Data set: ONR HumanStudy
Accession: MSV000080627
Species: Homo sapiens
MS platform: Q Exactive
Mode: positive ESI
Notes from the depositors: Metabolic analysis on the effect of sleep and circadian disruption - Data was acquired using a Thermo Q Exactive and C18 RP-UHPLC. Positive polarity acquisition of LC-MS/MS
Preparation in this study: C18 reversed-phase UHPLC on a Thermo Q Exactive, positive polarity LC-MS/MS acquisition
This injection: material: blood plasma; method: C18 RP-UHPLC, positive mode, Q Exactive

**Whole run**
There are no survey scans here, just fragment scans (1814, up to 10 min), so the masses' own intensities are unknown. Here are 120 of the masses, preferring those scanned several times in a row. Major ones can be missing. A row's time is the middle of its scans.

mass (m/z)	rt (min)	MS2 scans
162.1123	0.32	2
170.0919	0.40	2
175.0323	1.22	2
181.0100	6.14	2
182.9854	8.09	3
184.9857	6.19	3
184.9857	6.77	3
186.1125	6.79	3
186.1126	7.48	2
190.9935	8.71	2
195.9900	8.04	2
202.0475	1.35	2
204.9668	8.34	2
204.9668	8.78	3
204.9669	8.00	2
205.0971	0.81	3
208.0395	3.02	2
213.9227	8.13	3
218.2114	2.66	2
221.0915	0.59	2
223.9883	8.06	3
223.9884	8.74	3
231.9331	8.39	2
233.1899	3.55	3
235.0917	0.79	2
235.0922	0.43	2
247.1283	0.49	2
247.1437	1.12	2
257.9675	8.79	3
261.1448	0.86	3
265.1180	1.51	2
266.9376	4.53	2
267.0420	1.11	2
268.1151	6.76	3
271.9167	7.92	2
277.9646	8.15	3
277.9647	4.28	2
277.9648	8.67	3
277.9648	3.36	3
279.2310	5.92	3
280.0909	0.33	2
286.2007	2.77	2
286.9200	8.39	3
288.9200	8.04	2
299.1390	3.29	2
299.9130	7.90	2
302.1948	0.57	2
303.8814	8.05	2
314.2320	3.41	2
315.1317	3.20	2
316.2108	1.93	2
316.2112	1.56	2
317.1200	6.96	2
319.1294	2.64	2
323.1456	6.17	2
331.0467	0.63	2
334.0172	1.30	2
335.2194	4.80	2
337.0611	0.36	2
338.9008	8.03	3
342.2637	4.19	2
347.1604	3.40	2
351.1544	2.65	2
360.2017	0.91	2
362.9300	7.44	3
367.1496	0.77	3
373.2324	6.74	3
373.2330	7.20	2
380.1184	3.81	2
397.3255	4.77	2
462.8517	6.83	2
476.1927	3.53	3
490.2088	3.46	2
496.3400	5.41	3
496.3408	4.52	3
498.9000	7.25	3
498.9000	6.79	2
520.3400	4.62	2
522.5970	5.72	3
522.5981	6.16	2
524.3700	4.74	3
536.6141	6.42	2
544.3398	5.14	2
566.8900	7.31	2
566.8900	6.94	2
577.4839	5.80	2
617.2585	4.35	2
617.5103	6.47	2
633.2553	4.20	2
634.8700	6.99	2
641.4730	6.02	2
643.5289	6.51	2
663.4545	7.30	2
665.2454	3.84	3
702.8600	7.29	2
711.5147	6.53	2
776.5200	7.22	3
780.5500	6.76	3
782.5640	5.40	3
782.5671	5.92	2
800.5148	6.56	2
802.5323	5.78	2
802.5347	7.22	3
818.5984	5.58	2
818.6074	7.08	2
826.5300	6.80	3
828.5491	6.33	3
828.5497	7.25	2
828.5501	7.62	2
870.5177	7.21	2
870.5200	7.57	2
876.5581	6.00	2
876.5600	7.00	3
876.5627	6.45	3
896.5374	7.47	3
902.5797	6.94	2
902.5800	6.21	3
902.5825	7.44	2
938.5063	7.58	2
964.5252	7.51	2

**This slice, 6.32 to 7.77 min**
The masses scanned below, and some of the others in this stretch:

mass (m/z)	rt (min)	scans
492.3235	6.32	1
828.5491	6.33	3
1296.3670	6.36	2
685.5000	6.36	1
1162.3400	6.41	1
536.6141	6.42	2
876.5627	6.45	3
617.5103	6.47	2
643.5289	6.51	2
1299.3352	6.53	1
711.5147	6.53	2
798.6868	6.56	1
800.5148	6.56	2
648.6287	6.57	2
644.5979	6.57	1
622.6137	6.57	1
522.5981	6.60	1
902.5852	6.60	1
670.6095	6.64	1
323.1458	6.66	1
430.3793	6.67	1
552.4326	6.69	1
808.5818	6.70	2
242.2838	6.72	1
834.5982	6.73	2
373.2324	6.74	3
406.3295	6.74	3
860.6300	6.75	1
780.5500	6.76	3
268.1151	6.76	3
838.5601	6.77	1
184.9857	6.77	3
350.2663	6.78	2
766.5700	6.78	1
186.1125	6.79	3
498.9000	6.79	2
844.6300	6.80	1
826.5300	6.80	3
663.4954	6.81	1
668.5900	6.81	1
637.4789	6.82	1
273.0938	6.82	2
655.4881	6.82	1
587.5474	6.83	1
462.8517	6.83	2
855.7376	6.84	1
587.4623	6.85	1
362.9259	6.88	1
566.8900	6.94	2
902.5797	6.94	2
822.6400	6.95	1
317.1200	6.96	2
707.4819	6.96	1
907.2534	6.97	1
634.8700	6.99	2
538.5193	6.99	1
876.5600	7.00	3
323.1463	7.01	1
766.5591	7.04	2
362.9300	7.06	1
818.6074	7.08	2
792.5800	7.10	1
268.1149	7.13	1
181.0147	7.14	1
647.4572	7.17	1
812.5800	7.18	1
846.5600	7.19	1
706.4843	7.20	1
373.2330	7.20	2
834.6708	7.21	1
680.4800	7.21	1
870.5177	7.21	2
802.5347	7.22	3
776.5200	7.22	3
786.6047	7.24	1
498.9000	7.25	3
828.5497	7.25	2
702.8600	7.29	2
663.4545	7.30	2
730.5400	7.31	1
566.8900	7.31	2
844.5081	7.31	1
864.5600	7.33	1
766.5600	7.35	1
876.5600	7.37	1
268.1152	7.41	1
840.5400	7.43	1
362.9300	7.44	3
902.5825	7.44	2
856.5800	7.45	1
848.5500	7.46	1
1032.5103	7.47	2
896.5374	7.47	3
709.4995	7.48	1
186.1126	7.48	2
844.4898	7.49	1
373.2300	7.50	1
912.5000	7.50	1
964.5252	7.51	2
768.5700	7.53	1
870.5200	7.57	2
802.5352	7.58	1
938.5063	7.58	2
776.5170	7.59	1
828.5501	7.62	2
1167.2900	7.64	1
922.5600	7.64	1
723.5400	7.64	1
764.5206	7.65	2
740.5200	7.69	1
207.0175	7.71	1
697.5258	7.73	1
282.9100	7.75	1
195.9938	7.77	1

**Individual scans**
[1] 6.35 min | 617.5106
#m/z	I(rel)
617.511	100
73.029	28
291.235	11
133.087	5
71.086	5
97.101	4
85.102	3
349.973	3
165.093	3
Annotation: By mass alone: 133.087 C6H13O3+, 97.101 C7H13+, 85.102 C6H13+, 73.029 C3H5O2+, 71.086 C5H11+.

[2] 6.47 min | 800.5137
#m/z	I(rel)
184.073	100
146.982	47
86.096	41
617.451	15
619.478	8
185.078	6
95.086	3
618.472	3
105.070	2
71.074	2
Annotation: Ion formula probably C44H76NNaO8P+.
Peaks: m/z 86.096 C5H12N+ | m/z 146.982 C2H5NaO4P+

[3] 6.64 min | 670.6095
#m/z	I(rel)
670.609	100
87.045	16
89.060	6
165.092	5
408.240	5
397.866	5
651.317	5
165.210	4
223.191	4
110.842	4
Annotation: Lipid Cer 42:2;O2 (C42H81NO3, [M+Na]+); chains and positions are not fixed. Another ion of the same compound would help confirm this.
Peaks: m/z 87.045 C4H7O2+ | m/z 165.092 C10H13O2+ | m/z 670.609 precursor

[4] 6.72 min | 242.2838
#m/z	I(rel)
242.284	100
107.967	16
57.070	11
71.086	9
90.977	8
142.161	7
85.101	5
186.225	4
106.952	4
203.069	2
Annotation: Composition C16H36N+; not identified further.

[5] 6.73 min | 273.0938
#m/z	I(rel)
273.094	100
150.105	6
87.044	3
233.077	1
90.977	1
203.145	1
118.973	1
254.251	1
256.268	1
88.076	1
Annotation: By mass alone: 87.044 C4H7O2+.

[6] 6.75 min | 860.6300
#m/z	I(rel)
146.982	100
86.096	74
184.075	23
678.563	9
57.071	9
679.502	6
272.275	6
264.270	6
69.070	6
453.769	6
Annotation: By mass alone: 86.096 C5H12N+, 69.070 C5H9+, 57.071 C4H9+.

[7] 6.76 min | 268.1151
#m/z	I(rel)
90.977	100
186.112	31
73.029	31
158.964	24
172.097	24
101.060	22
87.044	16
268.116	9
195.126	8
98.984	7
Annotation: By mass alone: 87.044 C4H7O2+, 73.029 C3H5O2+.

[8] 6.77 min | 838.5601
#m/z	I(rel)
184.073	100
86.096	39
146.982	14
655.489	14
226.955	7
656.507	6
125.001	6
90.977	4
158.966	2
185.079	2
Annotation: Composition C46H81NO10P+; not identified further. Class: Glycerophospholipids.
Peaks: m/z 86.096 C5H12N+ | m/z 184.073 C5H15NO4P+

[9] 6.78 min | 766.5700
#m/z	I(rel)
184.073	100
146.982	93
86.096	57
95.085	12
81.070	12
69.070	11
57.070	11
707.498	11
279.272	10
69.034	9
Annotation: Ion formula probably C44H81NO7P+.
Peaks: m/z 57.070 C4H9+ | m/z 69.034 C4H5O+ | m/z 69.070 C5H9+ | m/z 81.070 C6H9+ | m/z 86.096 C5H12N+ | m/z 95.085 C7H11+ | m/z 184.073 C5H15NO4P+ | m/z 707.498 C41H72O7P+ (C3H9N lost)

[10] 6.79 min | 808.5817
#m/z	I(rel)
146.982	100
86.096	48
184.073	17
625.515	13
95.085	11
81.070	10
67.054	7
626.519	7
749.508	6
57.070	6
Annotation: Ion formula probably C44H84NNaO8P+. Class: Glycerophospholipids.
Peaks: m/z 57.070 C4H9+ | m/z 67.054 C5H7+ | m/z 81.070 C6H9+ | m/z 86.096 C5H12N+ | m/z 95.085 C7H11+ | m/z 146.982 C2H5NaO4P+ | m/z 749.508 C41H75NaO8P+ (C3H9N lost)

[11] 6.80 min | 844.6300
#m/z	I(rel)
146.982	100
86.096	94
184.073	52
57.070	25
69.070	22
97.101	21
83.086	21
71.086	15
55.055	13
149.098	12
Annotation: By mass alone: 97.101 C7H13+, 86.096 C5H12N+, 83.086 C6H11+, 71.086 C5H11+, 69.070 C5H9+, 57.070 C4H9+, 55.055 C4H7+.

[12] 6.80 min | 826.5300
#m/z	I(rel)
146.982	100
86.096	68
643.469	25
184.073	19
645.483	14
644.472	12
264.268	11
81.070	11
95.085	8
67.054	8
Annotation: Likely formula C46H78NO8P ([M+Na]+, ion C46H78NNaO8P+).
Peaks: m/z 67.054 C5H7+ | m/z 81.070 C6H9+ | m/z 86.096 C5H12N+ | m/z 95.085 C7H11+ | m/z 146.982 C2H5NaO4P+ | m/z 264.268 C18H34N+

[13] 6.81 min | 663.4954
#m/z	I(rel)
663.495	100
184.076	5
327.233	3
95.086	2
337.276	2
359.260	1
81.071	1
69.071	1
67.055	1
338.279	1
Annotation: By mass alone: 95.086 C7H11+, 81.071 C6H9+, 69.071 C5H9+, 67.055 C5H7+.

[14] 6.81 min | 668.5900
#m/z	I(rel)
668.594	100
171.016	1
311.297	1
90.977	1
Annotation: Ion formula probably C42H79NNaO3+. Another ion of the same compound would help confirm this.

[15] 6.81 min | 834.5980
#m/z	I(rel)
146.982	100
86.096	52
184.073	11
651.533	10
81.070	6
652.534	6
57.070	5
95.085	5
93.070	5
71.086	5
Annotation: Likely formula C46H86NO8P ([M+Na]+, ion C46H86NNaO8P+). Class: Glycerophospholipids.
Peaks: m/z 57.070 C4H9+ | m/z 71.086 C5H11+ | m/z 81.070 C6H9+ | m/z 86.096 C5H12N+ | m/z 93.070 C7H9+ | m/z 95.085 C7H11+ | m/z 146.982 C2H5NaO4P+

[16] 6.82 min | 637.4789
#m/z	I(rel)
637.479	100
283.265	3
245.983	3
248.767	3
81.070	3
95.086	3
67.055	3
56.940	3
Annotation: Ion formula probably C39H66NaO5+. This scan alone may not settle the call.

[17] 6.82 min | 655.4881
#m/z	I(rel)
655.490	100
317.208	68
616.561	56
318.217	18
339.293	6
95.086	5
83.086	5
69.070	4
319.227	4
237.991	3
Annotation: By mass alone: 95.086 C7H11+, 83.086 C6H11+, 69.070 C5H9+.

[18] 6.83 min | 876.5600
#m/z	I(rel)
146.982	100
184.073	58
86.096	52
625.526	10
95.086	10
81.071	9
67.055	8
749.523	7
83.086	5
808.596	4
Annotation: By mass alone: 95.086 C7H11+, 86.096 C5H12N+, 81.071 C6H9+, 67.055 C5H7+.

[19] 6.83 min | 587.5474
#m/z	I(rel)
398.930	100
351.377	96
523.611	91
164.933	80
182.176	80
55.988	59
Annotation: Composition C36H72N2NaO2+; not identified further. Another ion of the same compound would help confirm this.

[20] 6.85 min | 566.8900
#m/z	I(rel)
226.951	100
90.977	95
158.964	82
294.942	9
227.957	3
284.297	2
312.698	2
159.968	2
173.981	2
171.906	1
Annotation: Likely salt cluster ion.

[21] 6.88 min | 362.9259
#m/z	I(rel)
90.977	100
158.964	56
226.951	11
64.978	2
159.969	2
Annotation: Likely salt cluster ion.

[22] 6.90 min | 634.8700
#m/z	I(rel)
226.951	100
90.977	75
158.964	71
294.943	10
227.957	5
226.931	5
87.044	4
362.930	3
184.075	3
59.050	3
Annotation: Likely inorganic or metal-containing ion.

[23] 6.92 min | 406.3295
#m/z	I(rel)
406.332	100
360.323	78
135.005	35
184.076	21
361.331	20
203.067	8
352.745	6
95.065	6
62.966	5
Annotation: Ion formula probably C23H45NNaO3+. This scan alone may not settle the call.
Peaks: m/z 360.323 C22H43NNaO+ (CH2O2 lost) | m/z 406.332 precursor
Candidates for C23H45NO3 [M+Na]+, with the chance of each: 0.18 Serinolamide A, CCCCCCCCCCCCCC=CCCC(=O)N(C)C(CO)COC | 0.82 not listed

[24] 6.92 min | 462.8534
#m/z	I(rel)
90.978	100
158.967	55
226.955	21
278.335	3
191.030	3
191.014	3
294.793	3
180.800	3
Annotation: Probably not a sample metabolite as such: salt cluster ion, C4H8O10Cl2Na6K+.

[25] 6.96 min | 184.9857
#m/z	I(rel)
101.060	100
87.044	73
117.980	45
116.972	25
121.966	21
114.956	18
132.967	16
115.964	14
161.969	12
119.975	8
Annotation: Likely inorganic or metal-containing ion.

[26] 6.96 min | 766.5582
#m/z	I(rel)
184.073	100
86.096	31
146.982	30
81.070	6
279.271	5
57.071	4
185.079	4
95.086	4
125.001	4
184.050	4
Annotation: By mass alone: 86.096 C5H12N+, 81.070 C6H9+.

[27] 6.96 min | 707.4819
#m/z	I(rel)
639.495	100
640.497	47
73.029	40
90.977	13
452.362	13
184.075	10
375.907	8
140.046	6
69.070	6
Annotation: By mass alone: 73.029 C3H5O2+, 69.070 C5H9+.

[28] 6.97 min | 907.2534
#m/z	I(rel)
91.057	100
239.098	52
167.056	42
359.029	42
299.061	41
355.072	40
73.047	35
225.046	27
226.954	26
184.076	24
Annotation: Likely siloxane background ion. This scan alone may not settle the call.

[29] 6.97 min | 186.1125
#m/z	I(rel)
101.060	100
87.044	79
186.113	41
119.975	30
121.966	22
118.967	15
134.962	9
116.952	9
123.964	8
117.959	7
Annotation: Ion formula probably C9H16NO3+.
Peaks: m/z 87.044 C4H7O2+ (C5H9NO lost) | m/z 101.060 C5H9O2+ (C4H7NO lost) | m/z 186.113 precursor

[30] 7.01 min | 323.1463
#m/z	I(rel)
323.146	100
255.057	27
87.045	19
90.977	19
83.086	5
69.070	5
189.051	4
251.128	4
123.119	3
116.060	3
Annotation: By mass alone: 87.045 C4H7O2+, 83.086 C6H11+, 69.070 C5H9+.

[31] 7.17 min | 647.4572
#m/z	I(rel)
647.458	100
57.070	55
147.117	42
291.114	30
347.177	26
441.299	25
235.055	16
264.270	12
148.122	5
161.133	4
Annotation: Likely formula C42H63O3P ([M+H]+, ion C42H64O3P+).
Peaks: m/z 57.070 C4H9+ | m/z 147.117 C11H15+ | m/z 161.133 C12H17+ | m/z 291.114 C16H20O3P+ | m/z 647.458 precursor

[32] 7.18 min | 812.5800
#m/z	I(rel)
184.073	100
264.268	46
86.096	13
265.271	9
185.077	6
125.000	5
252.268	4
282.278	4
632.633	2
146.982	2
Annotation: Ion formula probably C45H83NO9P+.
Peaks: m/z 86.096 C5H12N+ | m/z 125.000 C2H6O4P+ | m/z 184.073 C5H15NO4P+ | m/z 252.268 C17H34N+ | m/z 264.268 C18H34N+ | m/z 282.278 C18H36NO+

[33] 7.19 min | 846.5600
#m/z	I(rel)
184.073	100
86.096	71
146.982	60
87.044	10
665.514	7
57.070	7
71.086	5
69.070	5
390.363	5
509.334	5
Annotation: By mass alone: 87.044 C4H7O2+, 86.096 C5H12N+, 71.086 C5H11+, 69.070 C5H9+, 57.070 C4H9+.

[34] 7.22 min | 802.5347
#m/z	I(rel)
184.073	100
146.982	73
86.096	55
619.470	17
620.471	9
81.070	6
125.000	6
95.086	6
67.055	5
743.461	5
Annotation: Composition C44H78NNaO8P+; not identified further. Class: Glycerophospholipids.
Peaks: m/z 67.055 C5H7+ | m/z 81.070 C6H9+ | m/z 86.096 C5H12N+ | m/z 95.086 C7H11+ | m/z 146.982 C2H5NaO4P+ | m/z 743.461 C41H69NaO8P+ (C3H9N lost)

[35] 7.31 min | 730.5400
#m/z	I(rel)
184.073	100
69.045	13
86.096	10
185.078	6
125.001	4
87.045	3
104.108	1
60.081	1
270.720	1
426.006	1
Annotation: PC 32:2, C40H76NO8P, [M+H]+; phosphatidylcholine by its class-specific fragments.
Peaks: m/z 86.096 C5H12N+ | m/z 184.073 C5H15NO4P+

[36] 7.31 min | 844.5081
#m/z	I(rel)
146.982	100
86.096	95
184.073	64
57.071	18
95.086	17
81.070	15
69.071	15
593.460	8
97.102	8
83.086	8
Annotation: By mass alone: 97.102 C7H13+, 95.086 C7H11+, 86.096 C5H12N+, 83.086 C6H11+, 81.070 C6H9+, 69.071 C5H9+, 57.071 C4H9+.

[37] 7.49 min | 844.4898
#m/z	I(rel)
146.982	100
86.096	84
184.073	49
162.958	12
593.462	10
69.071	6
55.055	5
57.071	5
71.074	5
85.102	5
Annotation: By mass alone: 86.096 C5H12N+, 69.071 C5H9+, 57.071 C4H9+, 55.055 C4H7+.

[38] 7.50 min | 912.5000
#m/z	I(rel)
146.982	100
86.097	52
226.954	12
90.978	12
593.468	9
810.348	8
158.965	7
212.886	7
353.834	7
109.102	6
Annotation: By mass alone: 109.102 C8H13+, 86.097 C5H12N+.

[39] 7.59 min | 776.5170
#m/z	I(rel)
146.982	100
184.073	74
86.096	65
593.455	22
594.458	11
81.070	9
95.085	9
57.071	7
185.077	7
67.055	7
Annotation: Likely formula C42H76NO8P ([M+Na]+, ion C42H76NNaO8P+).
Peaks: m/z 57.071 C4H9+ | m/z 67.055 C5H7+ | m/z 81.070 C6H9+ | m/z 86.096 C5H12N+ | m/z 95.085 C7H11+ | m/z 146.982 C2H5NaO4P+

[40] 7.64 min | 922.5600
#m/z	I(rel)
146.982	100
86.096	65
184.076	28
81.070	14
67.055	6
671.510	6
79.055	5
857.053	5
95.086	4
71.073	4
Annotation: By mass alone: 86.096 C5H12N+, 81.070 C6H9+, 79.055 C6H7+, 67.055 C5H7+.

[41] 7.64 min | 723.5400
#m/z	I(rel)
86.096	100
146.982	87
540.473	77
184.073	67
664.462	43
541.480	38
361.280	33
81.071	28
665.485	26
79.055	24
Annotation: Likely formula C39H77N2O6P ([M+Na]+, ion C39H77N2NaO6P+).
Peaks: m/z 79.055 C6H7+ | m/z 81.071 C6H9+ | m/z 86.096 C5H12N+ | m/z 146.982 C2H5NaO4P+ | m/z 361.280 C20H38N2NaO2+ | m/z 540.473 C34H63NNaO2+ | m/z 665.485 C37H71NaO6P+ (C2H6N2 lost)

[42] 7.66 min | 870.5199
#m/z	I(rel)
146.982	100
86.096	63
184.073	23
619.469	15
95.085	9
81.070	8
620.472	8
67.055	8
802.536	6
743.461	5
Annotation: By mass alone: 95.085 C7H11+, 86.096 C5H12N+, 81.070 C6H9+, 67.055 C5H7+.

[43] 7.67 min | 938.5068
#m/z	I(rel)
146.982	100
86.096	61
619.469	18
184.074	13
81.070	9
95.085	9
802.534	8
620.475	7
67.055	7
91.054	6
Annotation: By mass alone: 95.085 C7H11+, 91.054 C7H7+, 86.096 C5H12N+, 81.070 C6H9+, 67.055 C5H7+.

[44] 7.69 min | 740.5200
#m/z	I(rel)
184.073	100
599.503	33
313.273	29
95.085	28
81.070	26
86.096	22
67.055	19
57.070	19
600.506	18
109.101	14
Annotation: Composition C41H75NO8P+; not identified further. Class: Glycerophospholipids.
Peaks: m/z 57.070 C4H9+ | m/z 67.055 C5H7+ | m/z 81.070 C6H9+ | m/z 86.096 C5H12N+ | m/z 95.085 C7H11+ | m/z 109.101 C8H13+ | m/z 184.073 C5H15NO4P+ | m/z 313.273 C19H37O3+ | m/z 599.503 C39H67O4+

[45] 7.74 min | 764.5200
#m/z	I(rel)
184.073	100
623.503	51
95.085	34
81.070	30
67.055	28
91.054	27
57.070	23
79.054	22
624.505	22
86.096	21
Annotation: Composition C43H75NO8P+; not identified further.
Peaks: m/z 57.070 C4H9+ | m/z 67.055 C5H7+ | m/z 79.054 C6H7+ | m/z 81.070 C6H9+ | m/z 86.096 C5H12N+ | m/z 91.054 C7H7+ | m/z 95.085 C7H11+ | m/z 184.073 C5H15NO4P+ | m/z 623.503 C41H67O4+

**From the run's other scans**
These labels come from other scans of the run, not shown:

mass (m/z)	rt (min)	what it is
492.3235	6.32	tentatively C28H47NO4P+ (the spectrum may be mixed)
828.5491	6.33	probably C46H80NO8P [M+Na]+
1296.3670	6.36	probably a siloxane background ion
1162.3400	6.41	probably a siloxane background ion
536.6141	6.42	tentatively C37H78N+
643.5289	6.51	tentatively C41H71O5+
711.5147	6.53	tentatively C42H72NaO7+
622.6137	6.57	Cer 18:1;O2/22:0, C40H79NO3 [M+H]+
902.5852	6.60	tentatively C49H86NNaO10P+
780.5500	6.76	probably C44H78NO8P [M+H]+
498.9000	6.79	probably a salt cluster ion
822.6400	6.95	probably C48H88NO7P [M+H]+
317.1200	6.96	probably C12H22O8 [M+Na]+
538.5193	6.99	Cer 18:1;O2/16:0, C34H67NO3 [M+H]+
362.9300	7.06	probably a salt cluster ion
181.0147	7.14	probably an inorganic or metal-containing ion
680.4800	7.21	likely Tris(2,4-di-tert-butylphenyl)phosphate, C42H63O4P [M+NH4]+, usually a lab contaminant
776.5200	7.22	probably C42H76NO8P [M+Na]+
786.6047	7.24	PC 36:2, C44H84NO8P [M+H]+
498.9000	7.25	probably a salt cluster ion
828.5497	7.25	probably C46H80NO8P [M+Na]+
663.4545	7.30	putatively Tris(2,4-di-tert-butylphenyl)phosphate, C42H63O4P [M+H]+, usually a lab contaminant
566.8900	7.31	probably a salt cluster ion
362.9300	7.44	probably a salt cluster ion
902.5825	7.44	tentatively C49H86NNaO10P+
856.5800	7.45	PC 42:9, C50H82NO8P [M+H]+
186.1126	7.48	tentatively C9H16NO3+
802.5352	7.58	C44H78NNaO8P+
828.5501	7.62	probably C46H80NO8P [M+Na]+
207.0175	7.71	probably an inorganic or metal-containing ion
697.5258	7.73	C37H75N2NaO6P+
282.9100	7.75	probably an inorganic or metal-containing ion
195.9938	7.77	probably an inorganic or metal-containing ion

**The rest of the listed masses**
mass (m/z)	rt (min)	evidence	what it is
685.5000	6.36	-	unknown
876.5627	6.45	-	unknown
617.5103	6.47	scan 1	unknown
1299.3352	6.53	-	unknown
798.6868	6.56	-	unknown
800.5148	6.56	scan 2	tentatively C44H76NNaO8P+
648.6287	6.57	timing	probably [M+H]+ of the molecule that gives 670.6095 (likely Cer 42:2;O2)
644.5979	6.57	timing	probably [M+Na]+ of the molecule that gives 622.6137 (Cer 18:1;O2/22:0)
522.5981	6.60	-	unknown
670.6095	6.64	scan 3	likely Cer 42:2;O2, C42H81NO3 [M+Na]+
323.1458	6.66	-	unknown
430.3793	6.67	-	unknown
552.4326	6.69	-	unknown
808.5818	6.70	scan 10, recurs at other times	tentatively C44H84NNaO8P+ (perhaps background, or a peak's tail)
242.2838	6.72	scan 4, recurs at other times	probably C16H36N+ (perhaps background, or a peak's tail)
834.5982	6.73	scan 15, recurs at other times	probably C46H86NO8P [M+Na]+ (perhaps background, or a peak's tail)
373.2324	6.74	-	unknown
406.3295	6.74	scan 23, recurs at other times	tentatively C23H45NNaO3+ (perhaps background, or a peak's tail)
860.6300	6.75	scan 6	unknown
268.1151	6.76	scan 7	unknown
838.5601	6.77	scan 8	C46H81NO10P+
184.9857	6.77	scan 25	probably an inorganic or metal-containing ion
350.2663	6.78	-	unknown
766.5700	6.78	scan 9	tentatively C44H81NO7P+
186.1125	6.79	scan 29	tentatively C9H16NO3+
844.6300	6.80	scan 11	unknown
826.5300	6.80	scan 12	probably C46H78NO8P [M+Na]+
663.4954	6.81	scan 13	unknown
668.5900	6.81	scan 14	tentatively C42H79NNaO3+
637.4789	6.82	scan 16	tentatively C39H66NaO5+
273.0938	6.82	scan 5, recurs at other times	unknown (perhaps background, or a peak's tail)
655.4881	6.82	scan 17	unknown
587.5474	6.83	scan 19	probably C36H72N2NaO2+
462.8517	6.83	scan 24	probably a salt cluster ion
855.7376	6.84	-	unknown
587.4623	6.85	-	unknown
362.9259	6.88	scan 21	probably a salt cluster ion
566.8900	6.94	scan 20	probably a salt cluster ion
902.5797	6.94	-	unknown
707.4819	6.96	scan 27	unknown
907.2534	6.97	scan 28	probably a siloxane background ion
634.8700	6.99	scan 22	probably an inorganic or metal-containing ion
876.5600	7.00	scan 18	unknown
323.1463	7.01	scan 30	unknown
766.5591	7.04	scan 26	unknown
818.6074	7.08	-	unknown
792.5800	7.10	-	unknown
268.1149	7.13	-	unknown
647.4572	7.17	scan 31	probably C42H63O3P [M+H]+
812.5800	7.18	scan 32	tentatively C45H83NO9P+
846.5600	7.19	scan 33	unknown
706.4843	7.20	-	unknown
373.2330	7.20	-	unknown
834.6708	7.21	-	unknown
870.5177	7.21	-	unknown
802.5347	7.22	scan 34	C44H78NNaO8P+
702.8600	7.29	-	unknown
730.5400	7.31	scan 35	PC 32:2, C40H76NO8P [M+H]+
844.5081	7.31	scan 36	unknown
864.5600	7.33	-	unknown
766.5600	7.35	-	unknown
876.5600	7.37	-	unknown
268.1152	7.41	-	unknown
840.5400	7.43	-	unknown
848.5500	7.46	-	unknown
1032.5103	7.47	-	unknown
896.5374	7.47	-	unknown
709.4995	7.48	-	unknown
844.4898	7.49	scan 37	unknown
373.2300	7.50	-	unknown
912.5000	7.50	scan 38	unknown
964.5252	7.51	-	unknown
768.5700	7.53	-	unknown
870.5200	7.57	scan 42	unknown
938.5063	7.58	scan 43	unknown
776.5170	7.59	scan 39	probably C42H76NO8P [M+Na]+
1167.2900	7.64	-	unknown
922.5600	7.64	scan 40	unknown
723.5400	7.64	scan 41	probably C39H77N2O6P [M+Na]+
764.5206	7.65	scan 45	C43H75NO8P+
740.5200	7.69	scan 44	C41H75NO8P+

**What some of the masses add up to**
- At 6.57 min, 2 masses probably come from one molecule, Cer 18:1;O2/22:0 (C40H79NO3): 622.6137 [M+H]+ and 644.5979 [M+Na]+.
- At 6.64 min, 2 masses probably come from one molecule, likely Cer 42:2;O2 (C42H81NO3): 670.6095 [M+Na]+ and 648.6287 [M+H]+.